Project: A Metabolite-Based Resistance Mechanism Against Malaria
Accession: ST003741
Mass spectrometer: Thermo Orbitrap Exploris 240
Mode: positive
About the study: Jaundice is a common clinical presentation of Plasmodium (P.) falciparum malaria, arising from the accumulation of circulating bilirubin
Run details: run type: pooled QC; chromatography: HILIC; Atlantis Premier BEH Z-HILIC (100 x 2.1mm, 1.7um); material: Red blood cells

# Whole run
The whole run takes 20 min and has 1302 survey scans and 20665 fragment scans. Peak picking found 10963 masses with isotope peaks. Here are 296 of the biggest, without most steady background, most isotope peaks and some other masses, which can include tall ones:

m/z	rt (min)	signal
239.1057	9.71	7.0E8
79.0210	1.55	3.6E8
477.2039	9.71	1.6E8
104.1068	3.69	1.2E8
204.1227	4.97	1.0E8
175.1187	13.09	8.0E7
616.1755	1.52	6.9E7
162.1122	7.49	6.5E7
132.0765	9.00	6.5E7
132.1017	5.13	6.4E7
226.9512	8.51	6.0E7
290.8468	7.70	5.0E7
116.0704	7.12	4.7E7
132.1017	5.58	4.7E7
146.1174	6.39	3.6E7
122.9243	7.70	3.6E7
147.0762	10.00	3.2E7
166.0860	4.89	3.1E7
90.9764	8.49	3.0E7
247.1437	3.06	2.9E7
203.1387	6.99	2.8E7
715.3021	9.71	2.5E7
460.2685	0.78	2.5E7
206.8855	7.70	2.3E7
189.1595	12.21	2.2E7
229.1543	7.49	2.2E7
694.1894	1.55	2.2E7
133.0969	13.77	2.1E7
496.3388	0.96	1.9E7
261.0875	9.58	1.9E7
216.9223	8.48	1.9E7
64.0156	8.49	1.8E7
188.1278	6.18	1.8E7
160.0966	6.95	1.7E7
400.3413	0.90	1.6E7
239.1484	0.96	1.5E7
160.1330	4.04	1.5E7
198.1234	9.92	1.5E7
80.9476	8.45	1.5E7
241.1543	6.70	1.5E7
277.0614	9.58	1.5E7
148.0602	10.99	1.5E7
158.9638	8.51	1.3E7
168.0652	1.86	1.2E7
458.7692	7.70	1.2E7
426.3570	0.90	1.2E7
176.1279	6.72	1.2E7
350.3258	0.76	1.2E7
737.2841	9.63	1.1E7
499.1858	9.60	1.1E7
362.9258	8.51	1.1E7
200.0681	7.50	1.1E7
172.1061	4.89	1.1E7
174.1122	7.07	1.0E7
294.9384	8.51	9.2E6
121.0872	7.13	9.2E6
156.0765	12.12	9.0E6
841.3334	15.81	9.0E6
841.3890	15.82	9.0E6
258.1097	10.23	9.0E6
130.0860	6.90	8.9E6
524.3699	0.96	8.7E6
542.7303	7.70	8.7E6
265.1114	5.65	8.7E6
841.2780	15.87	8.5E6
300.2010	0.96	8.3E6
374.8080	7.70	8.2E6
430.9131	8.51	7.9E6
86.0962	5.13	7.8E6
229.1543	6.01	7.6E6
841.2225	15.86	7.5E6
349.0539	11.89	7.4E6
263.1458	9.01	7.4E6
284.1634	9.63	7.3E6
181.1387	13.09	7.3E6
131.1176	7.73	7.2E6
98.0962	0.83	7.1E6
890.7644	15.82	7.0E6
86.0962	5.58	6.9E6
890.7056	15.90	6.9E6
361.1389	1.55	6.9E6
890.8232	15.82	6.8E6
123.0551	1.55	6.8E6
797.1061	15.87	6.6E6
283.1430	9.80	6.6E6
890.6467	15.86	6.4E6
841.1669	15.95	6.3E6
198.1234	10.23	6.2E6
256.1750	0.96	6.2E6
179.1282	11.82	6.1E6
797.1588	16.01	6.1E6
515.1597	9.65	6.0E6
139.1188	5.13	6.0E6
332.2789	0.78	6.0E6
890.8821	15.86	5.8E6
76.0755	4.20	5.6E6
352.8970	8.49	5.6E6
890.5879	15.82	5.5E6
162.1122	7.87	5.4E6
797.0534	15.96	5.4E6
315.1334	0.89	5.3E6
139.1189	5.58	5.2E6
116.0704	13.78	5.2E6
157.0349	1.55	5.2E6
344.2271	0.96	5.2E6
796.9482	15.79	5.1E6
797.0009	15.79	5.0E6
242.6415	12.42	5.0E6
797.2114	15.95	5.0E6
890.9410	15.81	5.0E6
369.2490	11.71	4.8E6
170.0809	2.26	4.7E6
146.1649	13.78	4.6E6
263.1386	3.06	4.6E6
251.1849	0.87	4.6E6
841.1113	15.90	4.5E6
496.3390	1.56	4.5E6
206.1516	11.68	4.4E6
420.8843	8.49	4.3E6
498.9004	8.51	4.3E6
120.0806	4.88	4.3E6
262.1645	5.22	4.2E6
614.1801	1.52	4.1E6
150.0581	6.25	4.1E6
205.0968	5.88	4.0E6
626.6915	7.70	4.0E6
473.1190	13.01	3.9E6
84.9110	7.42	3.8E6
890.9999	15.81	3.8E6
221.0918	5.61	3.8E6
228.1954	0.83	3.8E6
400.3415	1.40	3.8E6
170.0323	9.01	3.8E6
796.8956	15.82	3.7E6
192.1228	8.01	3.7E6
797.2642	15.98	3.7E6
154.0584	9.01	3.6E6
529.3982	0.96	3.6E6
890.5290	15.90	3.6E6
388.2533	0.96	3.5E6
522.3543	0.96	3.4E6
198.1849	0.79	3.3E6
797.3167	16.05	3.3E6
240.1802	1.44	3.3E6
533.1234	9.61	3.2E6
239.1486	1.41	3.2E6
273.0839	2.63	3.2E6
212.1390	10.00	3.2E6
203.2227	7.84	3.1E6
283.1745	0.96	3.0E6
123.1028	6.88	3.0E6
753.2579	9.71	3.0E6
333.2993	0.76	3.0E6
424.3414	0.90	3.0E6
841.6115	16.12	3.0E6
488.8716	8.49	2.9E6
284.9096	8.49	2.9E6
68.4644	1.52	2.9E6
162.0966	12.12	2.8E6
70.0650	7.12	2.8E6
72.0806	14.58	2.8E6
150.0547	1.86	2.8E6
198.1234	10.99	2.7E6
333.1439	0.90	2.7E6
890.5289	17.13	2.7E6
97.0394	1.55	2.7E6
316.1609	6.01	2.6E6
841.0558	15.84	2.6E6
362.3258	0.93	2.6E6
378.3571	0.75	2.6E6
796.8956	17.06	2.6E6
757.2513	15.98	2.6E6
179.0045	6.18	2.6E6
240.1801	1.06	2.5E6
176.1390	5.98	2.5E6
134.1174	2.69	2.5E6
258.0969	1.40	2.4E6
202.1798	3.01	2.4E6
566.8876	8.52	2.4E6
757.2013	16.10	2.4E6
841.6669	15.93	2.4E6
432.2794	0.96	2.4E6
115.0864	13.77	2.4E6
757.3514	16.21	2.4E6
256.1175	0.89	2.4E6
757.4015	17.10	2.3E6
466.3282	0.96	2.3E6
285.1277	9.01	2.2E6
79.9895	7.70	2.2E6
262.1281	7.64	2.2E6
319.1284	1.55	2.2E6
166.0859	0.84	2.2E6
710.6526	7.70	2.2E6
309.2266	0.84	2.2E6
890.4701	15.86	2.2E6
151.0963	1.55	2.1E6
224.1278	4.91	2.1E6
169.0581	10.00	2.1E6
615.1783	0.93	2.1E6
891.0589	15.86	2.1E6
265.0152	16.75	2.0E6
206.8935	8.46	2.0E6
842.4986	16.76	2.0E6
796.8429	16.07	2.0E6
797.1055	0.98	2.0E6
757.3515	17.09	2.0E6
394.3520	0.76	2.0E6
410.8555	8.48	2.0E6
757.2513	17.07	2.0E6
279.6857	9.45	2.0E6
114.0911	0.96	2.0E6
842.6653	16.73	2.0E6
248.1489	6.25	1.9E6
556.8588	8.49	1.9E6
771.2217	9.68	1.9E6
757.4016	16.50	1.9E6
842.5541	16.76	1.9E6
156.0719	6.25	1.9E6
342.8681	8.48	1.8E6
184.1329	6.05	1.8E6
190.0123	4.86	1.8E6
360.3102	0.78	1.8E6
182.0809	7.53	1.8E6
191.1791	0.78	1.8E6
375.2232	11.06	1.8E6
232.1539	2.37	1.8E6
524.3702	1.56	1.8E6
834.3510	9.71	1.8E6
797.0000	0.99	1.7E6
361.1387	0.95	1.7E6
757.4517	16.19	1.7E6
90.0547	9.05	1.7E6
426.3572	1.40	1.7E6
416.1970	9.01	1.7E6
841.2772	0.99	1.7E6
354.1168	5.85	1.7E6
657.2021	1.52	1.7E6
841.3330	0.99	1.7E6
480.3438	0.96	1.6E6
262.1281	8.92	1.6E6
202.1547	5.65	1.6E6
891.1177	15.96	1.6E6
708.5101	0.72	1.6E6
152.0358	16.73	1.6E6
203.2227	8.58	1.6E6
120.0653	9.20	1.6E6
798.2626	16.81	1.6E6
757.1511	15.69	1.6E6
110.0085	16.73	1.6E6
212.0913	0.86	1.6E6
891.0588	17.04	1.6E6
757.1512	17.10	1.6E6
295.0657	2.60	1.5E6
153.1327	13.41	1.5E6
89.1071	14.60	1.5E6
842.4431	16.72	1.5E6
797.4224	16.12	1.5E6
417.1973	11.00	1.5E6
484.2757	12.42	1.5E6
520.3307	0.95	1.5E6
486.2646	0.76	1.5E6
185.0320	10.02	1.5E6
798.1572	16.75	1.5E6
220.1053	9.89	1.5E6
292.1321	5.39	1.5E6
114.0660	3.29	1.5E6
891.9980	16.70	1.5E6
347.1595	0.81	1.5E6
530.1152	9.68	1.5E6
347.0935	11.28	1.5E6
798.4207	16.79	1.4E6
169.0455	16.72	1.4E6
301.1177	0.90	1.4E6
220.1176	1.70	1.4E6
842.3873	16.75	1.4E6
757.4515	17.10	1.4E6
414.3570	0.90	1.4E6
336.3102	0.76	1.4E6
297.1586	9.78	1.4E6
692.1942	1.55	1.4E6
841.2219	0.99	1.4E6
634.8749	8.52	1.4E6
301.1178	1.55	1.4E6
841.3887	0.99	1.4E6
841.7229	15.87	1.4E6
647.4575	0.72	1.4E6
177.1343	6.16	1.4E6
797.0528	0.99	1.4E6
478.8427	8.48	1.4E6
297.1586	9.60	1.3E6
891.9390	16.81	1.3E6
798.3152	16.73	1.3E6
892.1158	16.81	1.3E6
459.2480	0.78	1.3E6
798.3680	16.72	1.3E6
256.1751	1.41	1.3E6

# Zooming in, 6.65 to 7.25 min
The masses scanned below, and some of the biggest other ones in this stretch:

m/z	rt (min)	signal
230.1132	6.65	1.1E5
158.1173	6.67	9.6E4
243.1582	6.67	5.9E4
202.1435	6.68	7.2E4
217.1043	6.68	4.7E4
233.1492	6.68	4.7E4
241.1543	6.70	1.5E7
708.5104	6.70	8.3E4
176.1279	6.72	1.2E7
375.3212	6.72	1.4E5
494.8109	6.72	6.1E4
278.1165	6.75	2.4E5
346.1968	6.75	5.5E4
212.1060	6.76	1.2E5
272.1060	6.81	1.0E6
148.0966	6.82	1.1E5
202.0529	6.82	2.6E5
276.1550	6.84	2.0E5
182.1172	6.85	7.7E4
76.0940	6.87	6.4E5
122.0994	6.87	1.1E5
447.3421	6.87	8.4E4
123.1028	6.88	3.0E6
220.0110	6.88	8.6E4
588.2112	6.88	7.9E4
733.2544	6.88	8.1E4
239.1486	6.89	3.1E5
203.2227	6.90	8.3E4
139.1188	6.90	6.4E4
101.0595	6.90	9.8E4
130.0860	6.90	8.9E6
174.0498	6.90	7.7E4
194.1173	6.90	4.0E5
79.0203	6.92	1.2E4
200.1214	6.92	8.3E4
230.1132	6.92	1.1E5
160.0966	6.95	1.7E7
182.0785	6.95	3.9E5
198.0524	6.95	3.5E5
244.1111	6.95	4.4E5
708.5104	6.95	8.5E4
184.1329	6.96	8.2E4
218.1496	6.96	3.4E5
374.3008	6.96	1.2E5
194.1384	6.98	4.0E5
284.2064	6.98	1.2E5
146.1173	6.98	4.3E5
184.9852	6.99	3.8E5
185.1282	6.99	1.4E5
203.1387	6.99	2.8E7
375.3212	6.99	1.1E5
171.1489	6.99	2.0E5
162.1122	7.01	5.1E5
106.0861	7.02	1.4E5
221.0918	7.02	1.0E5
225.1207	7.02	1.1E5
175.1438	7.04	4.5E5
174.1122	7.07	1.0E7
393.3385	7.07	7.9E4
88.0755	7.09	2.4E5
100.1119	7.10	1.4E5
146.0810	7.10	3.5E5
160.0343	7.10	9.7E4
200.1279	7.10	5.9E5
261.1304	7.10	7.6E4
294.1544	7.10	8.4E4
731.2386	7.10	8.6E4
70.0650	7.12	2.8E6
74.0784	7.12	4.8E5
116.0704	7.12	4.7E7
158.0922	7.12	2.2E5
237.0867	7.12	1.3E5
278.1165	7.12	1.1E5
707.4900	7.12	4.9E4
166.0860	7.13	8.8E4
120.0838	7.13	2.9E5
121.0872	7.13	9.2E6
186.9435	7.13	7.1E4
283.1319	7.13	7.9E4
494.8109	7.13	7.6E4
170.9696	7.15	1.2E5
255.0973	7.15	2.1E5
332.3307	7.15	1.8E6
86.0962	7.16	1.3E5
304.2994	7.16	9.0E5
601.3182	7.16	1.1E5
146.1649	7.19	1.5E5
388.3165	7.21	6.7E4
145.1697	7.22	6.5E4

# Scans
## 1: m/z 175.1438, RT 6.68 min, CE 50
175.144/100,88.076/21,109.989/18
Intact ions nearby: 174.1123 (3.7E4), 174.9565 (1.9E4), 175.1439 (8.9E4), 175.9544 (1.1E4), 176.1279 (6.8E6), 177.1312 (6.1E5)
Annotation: Composition C8H19N2O2+; not identified further. A better scan would help confirm this.
Annotated peaks:
  88.076: C4H10NO+ (C4H9NO lost)
  175.144: C8H19N2O2+ precursor

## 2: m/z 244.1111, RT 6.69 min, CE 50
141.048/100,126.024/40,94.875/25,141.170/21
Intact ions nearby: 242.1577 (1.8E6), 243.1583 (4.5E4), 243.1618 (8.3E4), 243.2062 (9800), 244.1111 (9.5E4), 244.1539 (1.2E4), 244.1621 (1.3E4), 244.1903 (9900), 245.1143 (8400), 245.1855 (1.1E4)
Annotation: Ion formula probably C10H18N3O2S+. A better scan would help confirm this.
Annotated peaks:
  126.024: C5H6N2S+•
  141.048: C6H9N2S+
Possible structures for C10H17N3O2S [M+H]+ (probability):
  S-methyl-ergothioneine, CSc1ncc(CC(C(=O)[O-])[N+](C)(C)C)[nH]1, p=0.33
  none of these, p=0.67

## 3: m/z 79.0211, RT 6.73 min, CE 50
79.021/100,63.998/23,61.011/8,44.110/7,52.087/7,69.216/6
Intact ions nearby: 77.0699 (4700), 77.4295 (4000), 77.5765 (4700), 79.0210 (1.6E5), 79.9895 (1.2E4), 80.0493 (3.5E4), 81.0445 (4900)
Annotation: [M+H]+ of C2H6OS: Dimethyl sulfoxide, C[S+](C)[O-].
Annotated peaks:
  61.011: C2H5S+ (H2O lost)
  79.021: C2H7OS+ precursor
Possible structures for C2H6OS [M+H]+ (probability):
  Dimethyl sulfoxide, C[S+](C)[O-], p=0.90
  none of these, p=0.10

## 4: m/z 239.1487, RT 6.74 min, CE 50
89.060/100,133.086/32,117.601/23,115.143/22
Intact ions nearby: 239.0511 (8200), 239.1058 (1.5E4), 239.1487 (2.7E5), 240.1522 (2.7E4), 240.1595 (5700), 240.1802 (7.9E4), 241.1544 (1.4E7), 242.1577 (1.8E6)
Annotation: Composition C10H23O6+; not identified further.
Annotated peaks:
  89.060: C4H9O2+
  133.086: C6H13O3+
Possible structures for C10H22O6 [M+H]+ (probability):
  pentaethylene glycol, OCCOCCOCCOCCOCCO, p=0.46
  none of these, p=0.54

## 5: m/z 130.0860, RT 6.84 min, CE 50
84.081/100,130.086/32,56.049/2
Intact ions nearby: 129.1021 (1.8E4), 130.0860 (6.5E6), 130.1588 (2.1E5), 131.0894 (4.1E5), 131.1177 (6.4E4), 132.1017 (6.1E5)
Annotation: [M+H]+ of C6H11NO2; best candidate, uncertain: Pipecolic acid, O=C(O)C1CCCCN1.
Annotated peaks:
  84.081: C5H10N+ (CH2O2 lost)
  130.086: C6H12NO2+ precursor
Possible structures for C6H11NO2 [M+H]+ (probability):
  Pipecolic acid, O=C(O)C1CCCCN1, p=0.67
  none of these, p=0.33

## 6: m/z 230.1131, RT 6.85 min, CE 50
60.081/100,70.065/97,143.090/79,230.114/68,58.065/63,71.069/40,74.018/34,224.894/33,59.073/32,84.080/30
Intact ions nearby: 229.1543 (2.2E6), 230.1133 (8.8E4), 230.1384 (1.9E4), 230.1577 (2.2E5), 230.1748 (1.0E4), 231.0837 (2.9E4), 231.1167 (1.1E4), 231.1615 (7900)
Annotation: Likely formula C9H15N3O4 ([M+H]+, ion C9H16N3O4+). This spectrum alone may not be enough to confirm it. The spectrum may be mixed.
Annotated peaks:
  58.065: C3H8N+
  60.081: C3H10N+
  70.065: C4H8N+
  84.080: C5H10N+
  230.114: C9H16N3O4+ precursor
Possible structures for C9H15N3O4 [M+H]+ (probability):
  prolylasparagine, NC(=O)CC(NC(=O)C1CCCN1)C(=O)O, p=0.37
  none of these, p=0.63

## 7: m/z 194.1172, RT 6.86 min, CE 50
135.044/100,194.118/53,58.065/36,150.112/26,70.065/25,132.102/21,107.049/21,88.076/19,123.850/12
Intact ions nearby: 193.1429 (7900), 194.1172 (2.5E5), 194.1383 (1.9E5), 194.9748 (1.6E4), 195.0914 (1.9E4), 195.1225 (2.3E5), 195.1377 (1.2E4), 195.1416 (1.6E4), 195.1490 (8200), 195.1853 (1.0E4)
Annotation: Neutral losses: C3H9N to 135.044. Small ions: 107.049 C7H7O+, 88.076 C4H10NO+, 70.065 C4H8N+, 58.065 C3H8N+. Often a marker: 70.065 (proline immonium); isomers are possible.

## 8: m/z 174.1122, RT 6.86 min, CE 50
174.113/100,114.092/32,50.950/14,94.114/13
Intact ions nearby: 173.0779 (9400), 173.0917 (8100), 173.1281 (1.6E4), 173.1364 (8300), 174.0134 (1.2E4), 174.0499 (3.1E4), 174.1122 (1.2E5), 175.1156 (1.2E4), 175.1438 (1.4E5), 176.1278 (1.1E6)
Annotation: Likely formula C8H15NO3 ([M+H]+, ion C8H16NO3+).
Annotated peaks:
  114.092: C6H12NO+ (C2H4O2 lost)
  174.113: C8H16NO3+ precursor
Possible structures for C8H15NO3 [M+H]+ (probability):
  6-Acetamidohexanoic acid, CC(=O)NCCCCCC(=O)O, p=0.37
  none of these, p=0.63

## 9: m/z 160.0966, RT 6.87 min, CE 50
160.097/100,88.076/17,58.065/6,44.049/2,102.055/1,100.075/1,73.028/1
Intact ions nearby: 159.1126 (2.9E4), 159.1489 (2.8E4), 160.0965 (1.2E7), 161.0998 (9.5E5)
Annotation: Likely Betonicine, C[N+]1(C)CC(O)CC1C(=O)[O-] (C7H13NO3, [M+H]+).
Annotated peaks:
  44.049: C2H6N+
  58.065: C3H8N+ dimethyliminium
  88.076: C4H10NO+ (C3H4O2 lost)
  100.075: C5H10NO+ (C2H4O2 lost)
  102.055: C4H8NO2+ (C3H6O lost)
  160.097: C7H14NO3+ precursor
Possible structures (probability):
  Betonicine, C[N+]1(C)CC(O)CC1C(=O)[O-] as [M+H]+, p=0.86
  4-methyl-1,4-oxazepane-6-carboxylic acid, CN1CCOCC(C(=O)O)C1 as [M+H]+, p=0.05
  4-hydroxy-1,1-dimethyl-3-pyrrolidin-1-iumcarboxylic acid, C[N+]1(C)CC(O)C(C(=O)O)C1 as [M]+, p=0.04
  none of these, p=0.05

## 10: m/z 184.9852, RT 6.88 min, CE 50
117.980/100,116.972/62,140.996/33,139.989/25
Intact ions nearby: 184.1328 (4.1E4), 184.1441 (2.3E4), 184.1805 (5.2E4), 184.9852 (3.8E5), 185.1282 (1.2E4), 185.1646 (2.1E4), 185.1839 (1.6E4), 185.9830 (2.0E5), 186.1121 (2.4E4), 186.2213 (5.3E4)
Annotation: Likely inorganic or metal-containing ion.

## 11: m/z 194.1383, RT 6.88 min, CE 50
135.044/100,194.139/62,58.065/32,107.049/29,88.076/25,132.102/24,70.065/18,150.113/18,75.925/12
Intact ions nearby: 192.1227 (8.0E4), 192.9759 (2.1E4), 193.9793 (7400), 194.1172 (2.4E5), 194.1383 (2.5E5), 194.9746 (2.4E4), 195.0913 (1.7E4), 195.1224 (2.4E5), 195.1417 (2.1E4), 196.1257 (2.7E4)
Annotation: Composition C8H20NO4+; not identified further. The spectrum may be mixed.

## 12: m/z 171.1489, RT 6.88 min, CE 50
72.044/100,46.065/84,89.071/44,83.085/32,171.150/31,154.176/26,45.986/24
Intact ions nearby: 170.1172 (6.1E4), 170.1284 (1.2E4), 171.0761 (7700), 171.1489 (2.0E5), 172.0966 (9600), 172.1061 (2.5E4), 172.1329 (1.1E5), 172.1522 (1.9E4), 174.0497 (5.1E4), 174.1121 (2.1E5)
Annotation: Likely 3-Cyclohexyl-1,1-dimethylurea, CN(C)C(=O)NC1CCCCC1 (C9H18N2O, [M+H]+). Class: Organic carbonic acids and derivatives.
Annotated peaks:
  46.065: C2H8N+
  72.044: C3H6NO+ (C6H13N lost)
  83.085: C6H11+ (piece *C1CCCCC1)
  89.071: C3H9N2O+ (C6H10 lost)
  171.150: C9H19N2O+ precursor
Possible structures for C9H18N2O [M+H]+ (probability):
  3-Cyclohexyl-1,1-dimethylurea, CN(C)C(=O)NC1CCCCC1, p=0.90
  none of these, p=0.10

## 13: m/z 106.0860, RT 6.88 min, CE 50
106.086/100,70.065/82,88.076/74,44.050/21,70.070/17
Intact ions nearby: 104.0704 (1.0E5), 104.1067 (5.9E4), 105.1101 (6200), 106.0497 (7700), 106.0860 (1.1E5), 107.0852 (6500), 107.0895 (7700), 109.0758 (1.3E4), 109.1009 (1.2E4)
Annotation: Likely Diethanolamine, OCCNCCO (C4H11NO2, [M+H]+). Class: Organonitrogen compounds.
Annotated peaks:
  44.050: C2H6N+ (C2H6O2 lost)
  70.065: C4H8N+ (2 H2O lost)
  88.076: C4H10NO+ (H2O lost)
  106.086: C4H12NO2+ precursor
Possible structures for C4H11NO2 [M+H]+ (probability):
  Diethanolamine, OCCNCCO, p=0.76
  none of these, p=0.24

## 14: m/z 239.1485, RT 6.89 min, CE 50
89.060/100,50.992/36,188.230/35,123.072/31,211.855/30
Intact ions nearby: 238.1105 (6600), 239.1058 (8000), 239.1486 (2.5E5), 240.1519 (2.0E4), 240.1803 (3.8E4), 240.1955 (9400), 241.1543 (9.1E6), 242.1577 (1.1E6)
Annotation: Likely formula C10H22O6 ([M+H]+, ion C10H23O6+). Much of the strong signal is not assigned to this ion.

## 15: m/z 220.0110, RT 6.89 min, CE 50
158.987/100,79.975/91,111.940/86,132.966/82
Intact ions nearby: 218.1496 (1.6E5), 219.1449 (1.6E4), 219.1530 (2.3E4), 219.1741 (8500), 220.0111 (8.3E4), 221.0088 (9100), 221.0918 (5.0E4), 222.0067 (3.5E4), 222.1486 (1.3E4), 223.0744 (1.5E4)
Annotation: Likely inorganic or metal-containing ion.

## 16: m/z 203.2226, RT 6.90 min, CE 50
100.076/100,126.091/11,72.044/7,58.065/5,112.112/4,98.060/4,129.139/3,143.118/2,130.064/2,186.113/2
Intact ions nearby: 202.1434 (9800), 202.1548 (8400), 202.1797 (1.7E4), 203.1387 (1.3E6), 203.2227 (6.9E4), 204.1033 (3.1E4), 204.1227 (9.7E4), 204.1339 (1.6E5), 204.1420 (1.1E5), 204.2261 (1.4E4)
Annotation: Ion formula probably C10H27N4+. The spectrum may be mixed.

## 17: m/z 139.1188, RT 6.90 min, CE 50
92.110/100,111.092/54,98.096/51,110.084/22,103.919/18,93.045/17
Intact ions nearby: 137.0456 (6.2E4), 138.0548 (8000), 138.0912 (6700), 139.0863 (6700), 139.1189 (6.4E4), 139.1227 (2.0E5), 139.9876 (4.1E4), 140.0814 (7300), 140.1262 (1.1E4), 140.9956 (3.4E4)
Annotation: Not annotated. The spectrum may be mixed.

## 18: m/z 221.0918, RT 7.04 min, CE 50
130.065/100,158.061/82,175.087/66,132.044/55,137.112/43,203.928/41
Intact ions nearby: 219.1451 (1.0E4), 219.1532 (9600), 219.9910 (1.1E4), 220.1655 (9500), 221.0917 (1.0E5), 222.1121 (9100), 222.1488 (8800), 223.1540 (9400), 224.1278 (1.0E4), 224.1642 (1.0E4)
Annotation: Likely formula C11H12N2O3 ([M+H]+, ion C11H13N2O3+).
Annotated peaks:
  130.065: C9H8N+ (C2H5NO3 lost)
  132.044: C8H6NO+ (C3H7NO2 lost)
  158.061: C10H8NO+ (CH5NO2 lost)
  175.087: C10H11N2O+ (CH2O2 lost)
Possible structures for C11H12N2O3 [M+H]+ (probability):
  Oxindolylalanine, NC(CC1C(=O)Nc2ccccc21)C(=O)O, p=0.30
  O=C(O)C1CC2c3ccccc3NOC2N1, p=0.04
  2-amino-3-(5-oxo-2,3-dihydroindol-3-yl)propanoic acid, NC(CC1CN=C2C=CC(=O)C=C21)C(=O)O, p=0.03
  none of these, p=0.63

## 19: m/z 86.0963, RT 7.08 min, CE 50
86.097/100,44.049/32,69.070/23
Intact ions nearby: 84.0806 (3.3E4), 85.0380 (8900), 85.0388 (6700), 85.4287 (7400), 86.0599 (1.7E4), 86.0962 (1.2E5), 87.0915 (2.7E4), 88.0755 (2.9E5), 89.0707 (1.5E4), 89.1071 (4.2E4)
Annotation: Composition C5H12N+; not identified further. Possibly formed in the source.
Annotated peaks:
  44.049: C2H6N+ (C3H6 lost)
  69.070: C5H9+ (NH3 lost)
  86.097: C5H12N+ precursor

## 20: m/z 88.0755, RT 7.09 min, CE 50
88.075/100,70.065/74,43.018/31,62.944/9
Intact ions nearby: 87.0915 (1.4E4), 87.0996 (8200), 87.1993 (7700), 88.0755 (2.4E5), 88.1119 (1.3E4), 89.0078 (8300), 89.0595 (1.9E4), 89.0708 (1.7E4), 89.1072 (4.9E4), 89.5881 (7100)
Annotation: Composition C4H10NO+; not identified further. Possibly formed in the source.
Annotated peaks:
  43.018: C2H3O+ (C2H7N lost)
  70.065: C4H8N+ (H2O lost)
  88.075: C4H10NO+ precursor

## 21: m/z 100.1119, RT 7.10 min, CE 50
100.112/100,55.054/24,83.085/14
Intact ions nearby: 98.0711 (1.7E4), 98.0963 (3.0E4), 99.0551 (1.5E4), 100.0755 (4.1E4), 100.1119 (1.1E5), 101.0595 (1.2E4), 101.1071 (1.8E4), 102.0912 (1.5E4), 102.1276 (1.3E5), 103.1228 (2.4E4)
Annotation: Composition C6H14N+; not identified further.
Annotated peaks:
  55.054: C4H7+ (C2H7N lost)
  83.085: C6H11+ (NH3 lost)
  100.112: C6H14N+ precursor

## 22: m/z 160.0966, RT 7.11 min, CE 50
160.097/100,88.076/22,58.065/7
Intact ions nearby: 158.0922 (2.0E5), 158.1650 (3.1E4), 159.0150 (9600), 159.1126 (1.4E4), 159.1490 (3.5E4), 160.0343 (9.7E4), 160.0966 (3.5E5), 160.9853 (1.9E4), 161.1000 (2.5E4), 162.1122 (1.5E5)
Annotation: Composition C7H14NO3+; not identified further.
Annotated peaks:
  58.065: C3H8N+
  88.076: C4H10NO+ (C3H4O2 lost)
  160.097: C7H14NO3+ precursor

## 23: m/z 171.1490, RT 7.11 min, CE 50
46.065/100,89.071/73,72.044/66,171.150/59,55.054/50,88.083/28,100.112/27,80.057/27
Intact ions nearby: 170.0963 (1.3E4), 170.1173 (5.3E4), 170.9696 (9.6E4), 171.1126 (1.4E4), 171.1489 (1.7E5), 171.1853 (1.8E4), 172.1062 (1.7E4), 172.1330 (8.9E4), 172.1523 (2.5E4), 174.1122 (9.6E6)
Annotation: Likely formula C9H18N2O ([M+H]+, ion C9H19N2O+). Class: Organic carbonic acids and derivatives.
Annotated peaks:
  46.065: C2H8N+
  55.054: C4H7+
  72.044: C3H6NO+ (C6H13N lost)
  89.071: C3H9N2O+ (C6H10 lost)
  100.112: C6H14N+ (C3H5NO lost)
  171.150: C9H19N2O+ precursor
Possible structures for C9H18N2O [M+H]+ (probability):
  3-Cyclohexyl-1,1-dimethylurea, CN(C)C(=O)NC1CCCCC1, p=0.30
  none of these, p=0.70

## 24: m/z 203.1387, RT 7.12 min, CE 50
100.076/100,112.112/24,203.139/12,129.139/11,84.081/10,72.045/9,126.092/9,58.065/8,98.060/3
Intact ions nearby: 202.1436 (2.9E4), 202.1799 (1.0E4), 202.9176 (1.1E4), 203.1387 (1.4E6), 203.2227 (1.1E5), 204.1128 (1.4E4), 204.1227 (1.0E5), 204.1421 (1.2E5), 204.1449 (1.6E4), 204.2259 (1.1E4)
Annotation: Composition C9H19N2O3+; not identified further. Class: Carboxylic acids and derivatives.
Annotated peaks:
  58.065: C3H8N+
  72.045: C3H6NO+
  84.081: C5H10N+
  100.076: C5H10NO+
  112.112: C7H14N+ (C2H5NO3 lost)
  126.092: C7H12NO+ (C2H7NO2 lost)
  129.139: C7H17N2+ (C2H2O3 lost)
  203.139: C9H19N2O3+ precursor

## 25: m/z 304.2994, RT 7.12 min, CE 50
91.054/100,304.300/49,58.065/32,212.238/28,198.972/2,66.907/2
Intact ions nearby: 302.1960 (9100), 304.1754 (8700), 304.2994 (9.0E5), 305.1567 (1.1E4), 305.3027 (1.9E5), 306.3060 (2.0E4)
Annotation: Composition C21H38N+; not identified further. Class: Benzene and substituted derivatives.
Annotated peaks:
  58.065: C3H8N+
  91.054: C7H7+
  212.238: C14H30N+ (C7H8 lost)
  304.300: C21H38N+ precursor

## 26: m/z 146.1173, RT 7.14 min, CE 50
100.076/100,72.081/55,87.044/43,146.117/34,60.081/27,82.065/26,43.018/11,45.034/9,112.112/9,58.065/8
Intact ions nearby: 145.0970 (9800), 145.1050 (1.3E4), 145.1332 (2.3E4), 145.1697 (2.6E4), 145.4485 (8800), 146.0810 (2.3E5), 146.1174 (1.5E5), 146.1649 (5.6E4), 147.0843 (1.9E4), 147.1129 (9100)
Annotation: Composition C7H16NO2+; not identified further.
Annotated peaks:
  43.018: C2H3O+
  45.034: C2H5O+
  58.065: C3H8N+ (C4H8O2 lost)
  60.081: C3H10N+ (C4H6O2 lost)
  72.081: C4H10N+ (C3H6O2 lost)
  82.065: C5H8N+
  87.044: C4H7O2+ (C3H9N lost)
  100.076: C5H10NO+ (C2H6O lost)
  146.117: C7H16NO2+ precursor
Possible structures for C7H16NO2 [M]+ (probability):
  Acetylcholine, CC(=O)OCC[N+](C)(C)C, p=0.39
  Deoxycarnitine, C[N+](C)(C)CCCC(=O)O, p=0.13
  none of these, p=0.48

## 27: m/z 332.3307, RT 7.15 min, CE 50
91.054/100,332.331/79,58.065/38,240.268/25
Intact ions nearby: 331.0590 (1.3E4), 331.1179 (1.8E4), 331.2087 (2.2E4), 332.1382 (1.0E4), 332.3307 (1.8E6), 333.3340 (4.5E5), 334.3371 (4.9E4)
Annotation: [M]+ of C23H42N: Benzyl-dimethyl-tetradecylammonium, CCCCCCCCCCCCCC[N+](C)(C)Cc1ccccc1, or an isomer much like it. Class: Benzene and substituted derivatives.
Annotated peaks:
  58.065: C3H8N+
  91.054: C7H7+
  240.268: C16H34N+ (C7H8 lost)
  332.331: C23H42N+ precursor

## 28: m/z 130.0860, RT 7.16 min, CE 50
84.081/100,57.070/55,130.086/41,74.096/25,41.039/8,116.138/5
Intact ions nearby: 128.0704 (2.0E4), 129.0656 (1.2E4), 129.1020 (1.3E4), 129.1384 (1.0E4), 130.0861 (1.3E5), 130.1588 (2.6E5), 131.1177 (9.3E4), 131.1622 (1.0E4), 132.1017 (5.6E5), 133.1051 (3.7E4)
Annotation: Likely formula C6H11NO2 ([M+H]+, ion C6H12NO2+).
Annotated peaks:
  41.039: C3H5+ (C3H7NO2 lost)
  57.070: C4H9+ (C2H3NO2 lost)
  74.096: C4H12N+ (C2O2 lost)
  84.081: C5H10N+ (CH2O2 lost)
  130.086: C6H12NO2+ precursor
Possible structures for C6H11NO2 [M+H]+ (probability):
  Pipecolic acid, O=C(O)C1CCCCN1, p=0.21
  2-imino-4-methylpentanoic acid, CC(C)CC(=N)C(=O)O, p=0.03
  none of these, p=0.76

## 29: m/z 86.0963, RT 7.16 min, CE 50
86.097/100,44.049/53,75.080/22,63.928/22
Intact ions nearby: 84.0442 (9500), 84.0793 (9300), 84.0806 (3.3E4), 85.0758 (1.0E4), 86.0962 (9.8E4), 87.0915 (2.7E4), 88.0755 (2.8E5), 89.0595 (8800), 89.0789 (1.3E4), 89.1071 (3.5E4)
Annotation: Composition C5H12N+; not identified further. Possibly formed in the source.
Annotated peaks:
  44.049: C2H6N+ (C3H6 lost)
  86.097: C5H12N+ precursor

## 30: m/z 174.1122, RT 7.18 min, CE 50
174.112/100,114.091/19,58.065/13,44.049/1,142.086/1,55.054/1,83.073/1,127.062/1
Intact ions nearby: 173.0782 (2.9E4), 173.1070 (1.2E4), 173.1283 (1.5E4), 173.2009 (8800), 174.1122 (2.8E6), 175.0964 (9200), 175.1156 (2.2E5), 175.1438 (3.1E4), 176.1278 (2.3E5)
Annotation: Composition C8H16NO3+; not identified further.
Annotated peaks:
  44.049: C2H6N+
  55.054: C4H7+
  58.065: C3H8N+
  114.091: C6H12NO+ (C2H4O2 lost)
  142.086: C7H12NO2+ (CH4O lost)
  174.112: C8H16NO3+ precursor
Possible structures for C8H16NO3 [M]+ (probability):
  COC(=O)C1CC(O)C[N+]1(C)C (in silico), p=0.12
  COC(=O)C1C(O)CC[N+]1(C)C (in silico), p=0.07
  none of these, p=0.81

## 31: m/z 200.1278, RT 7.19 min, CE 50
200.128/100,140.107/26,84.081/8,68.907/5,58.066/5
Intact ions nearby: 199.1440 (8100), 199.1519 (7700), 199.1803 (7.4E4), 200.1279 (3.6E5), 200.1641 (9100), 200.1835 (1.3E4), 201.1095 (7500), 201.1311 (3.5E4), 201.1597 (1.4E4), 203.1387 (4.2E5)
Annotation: Composition C10H18NO3+; not identified further.
Annotated peaks:
  58.066: C3H8N+
  84.081: C5H10N+
  140.107: C8H14NO+ (C2H4O2 lost)
  200.128: C10H18NO3+ precursor

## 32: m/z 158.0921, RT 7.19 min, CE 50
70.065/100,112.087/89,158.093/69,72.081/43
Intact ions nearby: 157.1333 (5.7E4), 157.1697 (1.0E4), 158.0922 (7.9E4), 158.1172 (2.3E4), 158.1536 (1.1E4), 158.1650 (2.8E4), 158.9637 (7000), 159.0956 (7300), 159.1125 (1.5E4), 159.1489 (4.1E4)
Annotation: Likely formula C6H11N3O2 ([M+H]+, ion C6H12N3O2+). Class: Carboxylic acids and derivatives.
Annotated peaks:
  70.065: C4H8N+ (C2H4N2O2 lost)
  72.081: C4H10N+ (C2H2N2O2 lost)
  112.087: C5H10N3+ (CH2O2 lost)
  158.093: C6H12N3O2+ precursor

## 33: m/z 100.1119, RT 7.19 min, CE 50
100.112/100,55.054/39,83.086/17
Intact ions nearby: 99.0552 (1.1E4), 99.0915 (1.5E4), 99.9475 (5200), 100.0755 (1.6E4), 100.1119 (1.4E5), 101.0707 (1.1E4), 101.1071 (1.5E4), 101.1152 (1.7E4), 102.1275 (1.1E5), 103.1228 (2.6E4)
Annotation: Composition C6H14N+; not identified further.
Annotated peaks:
  55.054: C4H7+ (C2H7N lost)
  83.086: C6H11+ (NH3 lost)
  100.112: C6H14N+ precursor

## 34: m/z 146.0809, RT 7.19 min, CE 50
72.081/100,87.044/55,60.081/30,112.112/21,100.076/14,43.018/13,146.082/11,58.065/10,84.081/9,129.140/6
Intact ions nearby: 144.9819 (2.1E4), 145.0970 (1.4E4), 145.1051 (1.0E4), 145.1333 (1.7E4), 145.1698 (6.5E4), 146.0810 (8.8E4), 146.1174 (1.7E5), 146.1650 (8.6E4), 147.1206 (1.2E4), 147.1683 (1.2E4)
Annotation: Likely formula C6H11NO3 ([M+H]+, ion C6H12NO3+). Class: Carboxylic acids and derivatives.
Annotated peaks:
  43.018: C2H3O+
  58.065: C3H8N+ (C3H4O3 lost)
  60.081: C3H10N+ (C3H2O3 lost)
  72.081: C4H10N+ (C2H2O3 lost)
  84.081: C5H10N+ (CH2O3 lost)
  87.044: C4H7O2+ (C2H5NO lost)
  100.076: C5H10NO+ (CH2O2 lost)
  146.082: C6H12NO3+ precursor

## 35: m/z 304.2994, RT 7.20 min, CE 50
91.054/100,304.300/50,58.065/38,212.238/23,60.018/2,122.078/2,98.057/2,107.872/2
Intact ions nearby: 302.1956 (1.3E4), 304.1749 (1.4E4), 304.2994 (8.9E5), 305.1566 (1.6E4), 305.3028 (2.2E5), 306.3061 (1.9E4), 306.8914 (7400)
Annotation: Composition C21H38N+; not identified further. Class: Benzene and substituted derivatives.
Annotated peaks:
  58.065: C3H8N+
  91.054: C7H7+
  212.238: C14H30N+ (C7H8 lost)
  304.300: C21H38N+ precursor

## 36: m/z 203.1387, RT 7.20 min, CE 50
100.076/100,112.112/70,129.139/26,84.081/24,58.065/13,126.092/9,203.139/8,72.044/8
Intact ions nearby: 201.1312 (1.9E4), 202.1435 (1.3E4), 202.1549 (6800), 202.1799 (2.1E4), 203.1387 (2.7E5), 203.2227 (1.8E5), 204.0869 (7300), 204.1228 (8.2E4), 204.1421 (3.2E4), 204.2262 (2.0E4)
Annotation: Composition C9H19N2O3+; not identified further.
Annotated peaks:
  58.065: C3H8N+
  72.044: C3H6NO+
  84.081: C5H10N+
  100.076: C5H10NO+
  112.112: C7H14N+ (C2H5NO3 lost)
  129.139: C7H17N2+ (C2H2O3 lost)
  203.139: C9H19N2O3+ precursor

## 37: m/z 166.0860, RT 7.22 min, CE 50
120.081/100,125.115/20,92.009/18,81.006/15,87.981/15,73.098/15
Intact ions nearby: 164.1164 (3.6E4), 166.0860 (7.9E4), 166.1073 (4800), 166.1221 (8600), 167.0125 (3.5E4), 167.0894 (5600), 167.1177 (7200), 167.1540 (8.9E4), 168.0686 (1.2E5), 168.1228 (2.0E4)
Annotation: Likely formula C9H11NO2 ([M+H]+, ion C9H12NO2+).
Annotated peaks:
  120.081: C8H10N+ (CH2O2 lost)
Possible structures for C9H11NO2 [M+H]+ (probability):
  Phenylalanine, NC(Cc1ccccc1)C(=O)O, p=0.11
  none of these, p=0.89

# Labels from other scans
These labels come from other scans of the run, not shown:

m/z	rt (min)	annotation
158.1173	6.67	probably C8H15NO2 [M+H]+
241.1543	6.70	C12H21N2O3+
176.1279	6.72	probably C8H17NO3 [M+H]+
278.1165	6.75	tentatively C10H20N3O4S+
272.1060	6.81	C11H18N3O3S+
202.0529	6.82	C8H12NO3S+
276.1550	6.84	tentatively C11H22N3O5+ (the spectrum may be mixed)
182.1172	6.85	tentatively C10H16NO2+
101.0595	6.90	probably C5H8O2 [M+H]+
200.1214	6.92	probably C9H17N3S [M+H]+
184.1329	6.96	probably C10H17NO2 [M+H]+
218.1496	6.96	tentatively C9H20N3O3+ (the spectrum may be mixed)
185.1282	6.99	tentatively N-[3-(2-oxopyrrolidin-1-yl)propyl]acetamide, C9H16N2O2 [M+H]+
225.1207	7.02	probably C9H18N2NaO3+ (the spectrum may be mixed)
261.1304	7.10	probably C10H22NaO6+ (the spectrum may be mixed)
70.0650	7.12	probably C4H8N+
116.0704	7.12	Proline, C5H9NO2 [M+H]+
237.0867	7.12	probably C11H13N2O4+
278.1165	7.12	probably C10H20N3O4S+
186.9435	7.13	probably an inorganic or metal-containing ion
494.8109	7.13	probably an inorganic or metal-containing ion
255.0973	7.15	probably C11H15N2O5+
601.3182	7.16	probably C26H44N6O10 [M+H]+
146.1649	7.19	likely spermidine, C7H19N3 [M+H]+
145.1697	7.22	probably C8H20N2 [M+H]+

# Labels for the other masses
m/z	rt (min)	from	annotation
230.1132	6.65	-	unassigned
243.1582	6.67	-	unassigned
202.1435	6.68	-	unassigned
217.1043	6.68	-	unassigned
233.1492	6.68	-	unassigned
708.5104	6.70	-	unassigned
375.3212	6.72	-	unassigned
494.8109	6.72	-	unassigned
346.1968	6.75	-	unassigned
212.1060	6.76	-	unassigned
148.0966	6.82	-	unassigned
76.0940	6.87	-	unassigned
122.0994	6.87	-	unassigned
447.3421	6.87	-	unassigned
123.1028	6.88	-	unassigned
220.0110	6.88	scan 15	probably an inorganic or metal-containing ion
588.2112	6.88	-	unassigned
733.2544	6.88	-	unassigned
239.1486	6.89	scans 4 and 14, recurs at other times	probably C10H22O6 [M+H]+ (the spectrum may be mixed) (perhaps background, or a peak's tail)
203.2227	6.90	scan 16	tentatively C10H27N4+ (the spectrum may be mixed)
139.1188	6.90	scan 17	unassigned
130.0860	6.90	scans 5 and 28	tentatively Pipecolic acid, C6H11NO2 [M+H]+
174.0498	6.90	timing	probably [M+2Na-H]+ of the molecule that gives 130.0860 (tentatively Pipecolic acid)
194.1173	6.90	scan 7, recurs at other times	unassigned (perhaps background, or a peak's tail)
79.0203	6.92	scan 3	Dimethyl sulfoxide, C2H6OS [M+H]+, usually a lab contaminant
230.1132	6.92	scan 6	probably C9H15N3O4 [M+H]+ (the spectrum may be mixed)
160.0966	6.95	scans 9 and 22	likely Betonicine, C7H13NO3 [M+H]+
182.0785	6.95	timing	probably [M+Na]+ of the molecule that gives 160.0966 (likely Betonicine)
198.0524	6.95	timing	probably [M+K]+ of the molecule that gives 160.0966 (likely Betonicine)
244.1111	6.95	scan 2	tentatively C10H18N3O2S+
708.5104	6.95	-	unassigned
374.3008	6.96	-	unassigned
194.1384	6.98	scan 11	probably C8H20NO4+ (the spectrum may be mixed)
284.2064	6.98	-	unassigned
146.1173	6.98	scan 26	C7H16NO2+
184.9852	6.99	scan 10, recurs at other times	probably an inorganic or metal-containing ion (perhaps background, or a peak's tail)
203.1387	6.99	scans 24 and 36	C9H19N2O3+
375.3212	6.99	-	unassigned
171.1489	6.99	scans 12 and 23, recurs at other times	likely 3-Cyclohexyl-1,1-dimethylurea, C9H18N2O [M+H]+ (perhaps background, or a peak's tail)
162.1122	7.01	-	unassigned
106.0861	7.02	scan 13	likely Diethanolamine, C4H11NO2 [M+H]+, usually a lab contaminant
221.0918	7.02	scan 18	probably C11H12N2O3 [M+H]+
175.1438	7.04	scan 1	probably C8H19N2O2+
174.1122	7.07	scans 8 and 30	probably C8H15NO3 [M+H]+
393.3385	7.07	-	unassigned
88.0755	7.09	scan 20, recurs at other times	C4H10NO+ (perhaps background, or a peak's tail)
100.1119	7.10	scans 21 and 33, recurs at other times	C6H14N+ (perhaps background, or a peak's tail)
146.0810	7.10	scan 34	probably C6H11NO3 [M+H]+
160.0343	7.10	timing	probably [M+2Na-H]+ of the molecule that gives 116.0704 (Proline)
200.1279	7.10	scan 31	C10H18NO3+
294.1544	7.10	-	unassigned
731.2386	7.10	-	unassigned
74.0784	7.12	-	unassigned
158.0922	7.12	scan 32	probably C6H11N3O2 [M+H]+
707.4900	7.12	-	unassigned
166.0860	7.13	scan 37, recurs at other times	probably C9H11NO2 [M+H]+ (perhaps background, or a peak's tail)
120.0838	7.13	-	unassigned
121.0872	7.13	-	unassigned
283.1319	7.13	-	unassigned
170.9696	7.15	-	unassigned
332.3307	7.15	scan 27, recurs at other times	Benzyl-dimethyl-tetradecylammonium or an isomer, C23H42N [M]+, usually a lab contaminant (perhaps background, or a peak's tail)
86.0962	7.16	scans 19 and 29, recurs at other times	C5H12N+ (perhaps background, or a peak's tail)
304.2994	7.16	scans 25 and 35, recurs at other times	C21H38N+ (perhaps background, or a peak's tail)
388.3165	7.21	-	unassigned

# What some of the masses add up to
- At 6.90 min, 2 masses probably come from one molecule, tentatively Pipecolic acid (C6H11NO2): 130.0860 [M+H]+ and 174.0498 [M+2Na-H]+.
- At 6.95 min, 3 masses probably come from one molecule, likely Betonicine (C7H13NO3): 160.0966 [M+H]+, 182.0785 [M+Na]+ and 198.0524 [M+K]+.
- At 7.12 min, 2 masses probably come from one molecule, Proline (C5H9NO2): 116.0704 [M+H]+ and 160.0343 [M+2Na-H]+.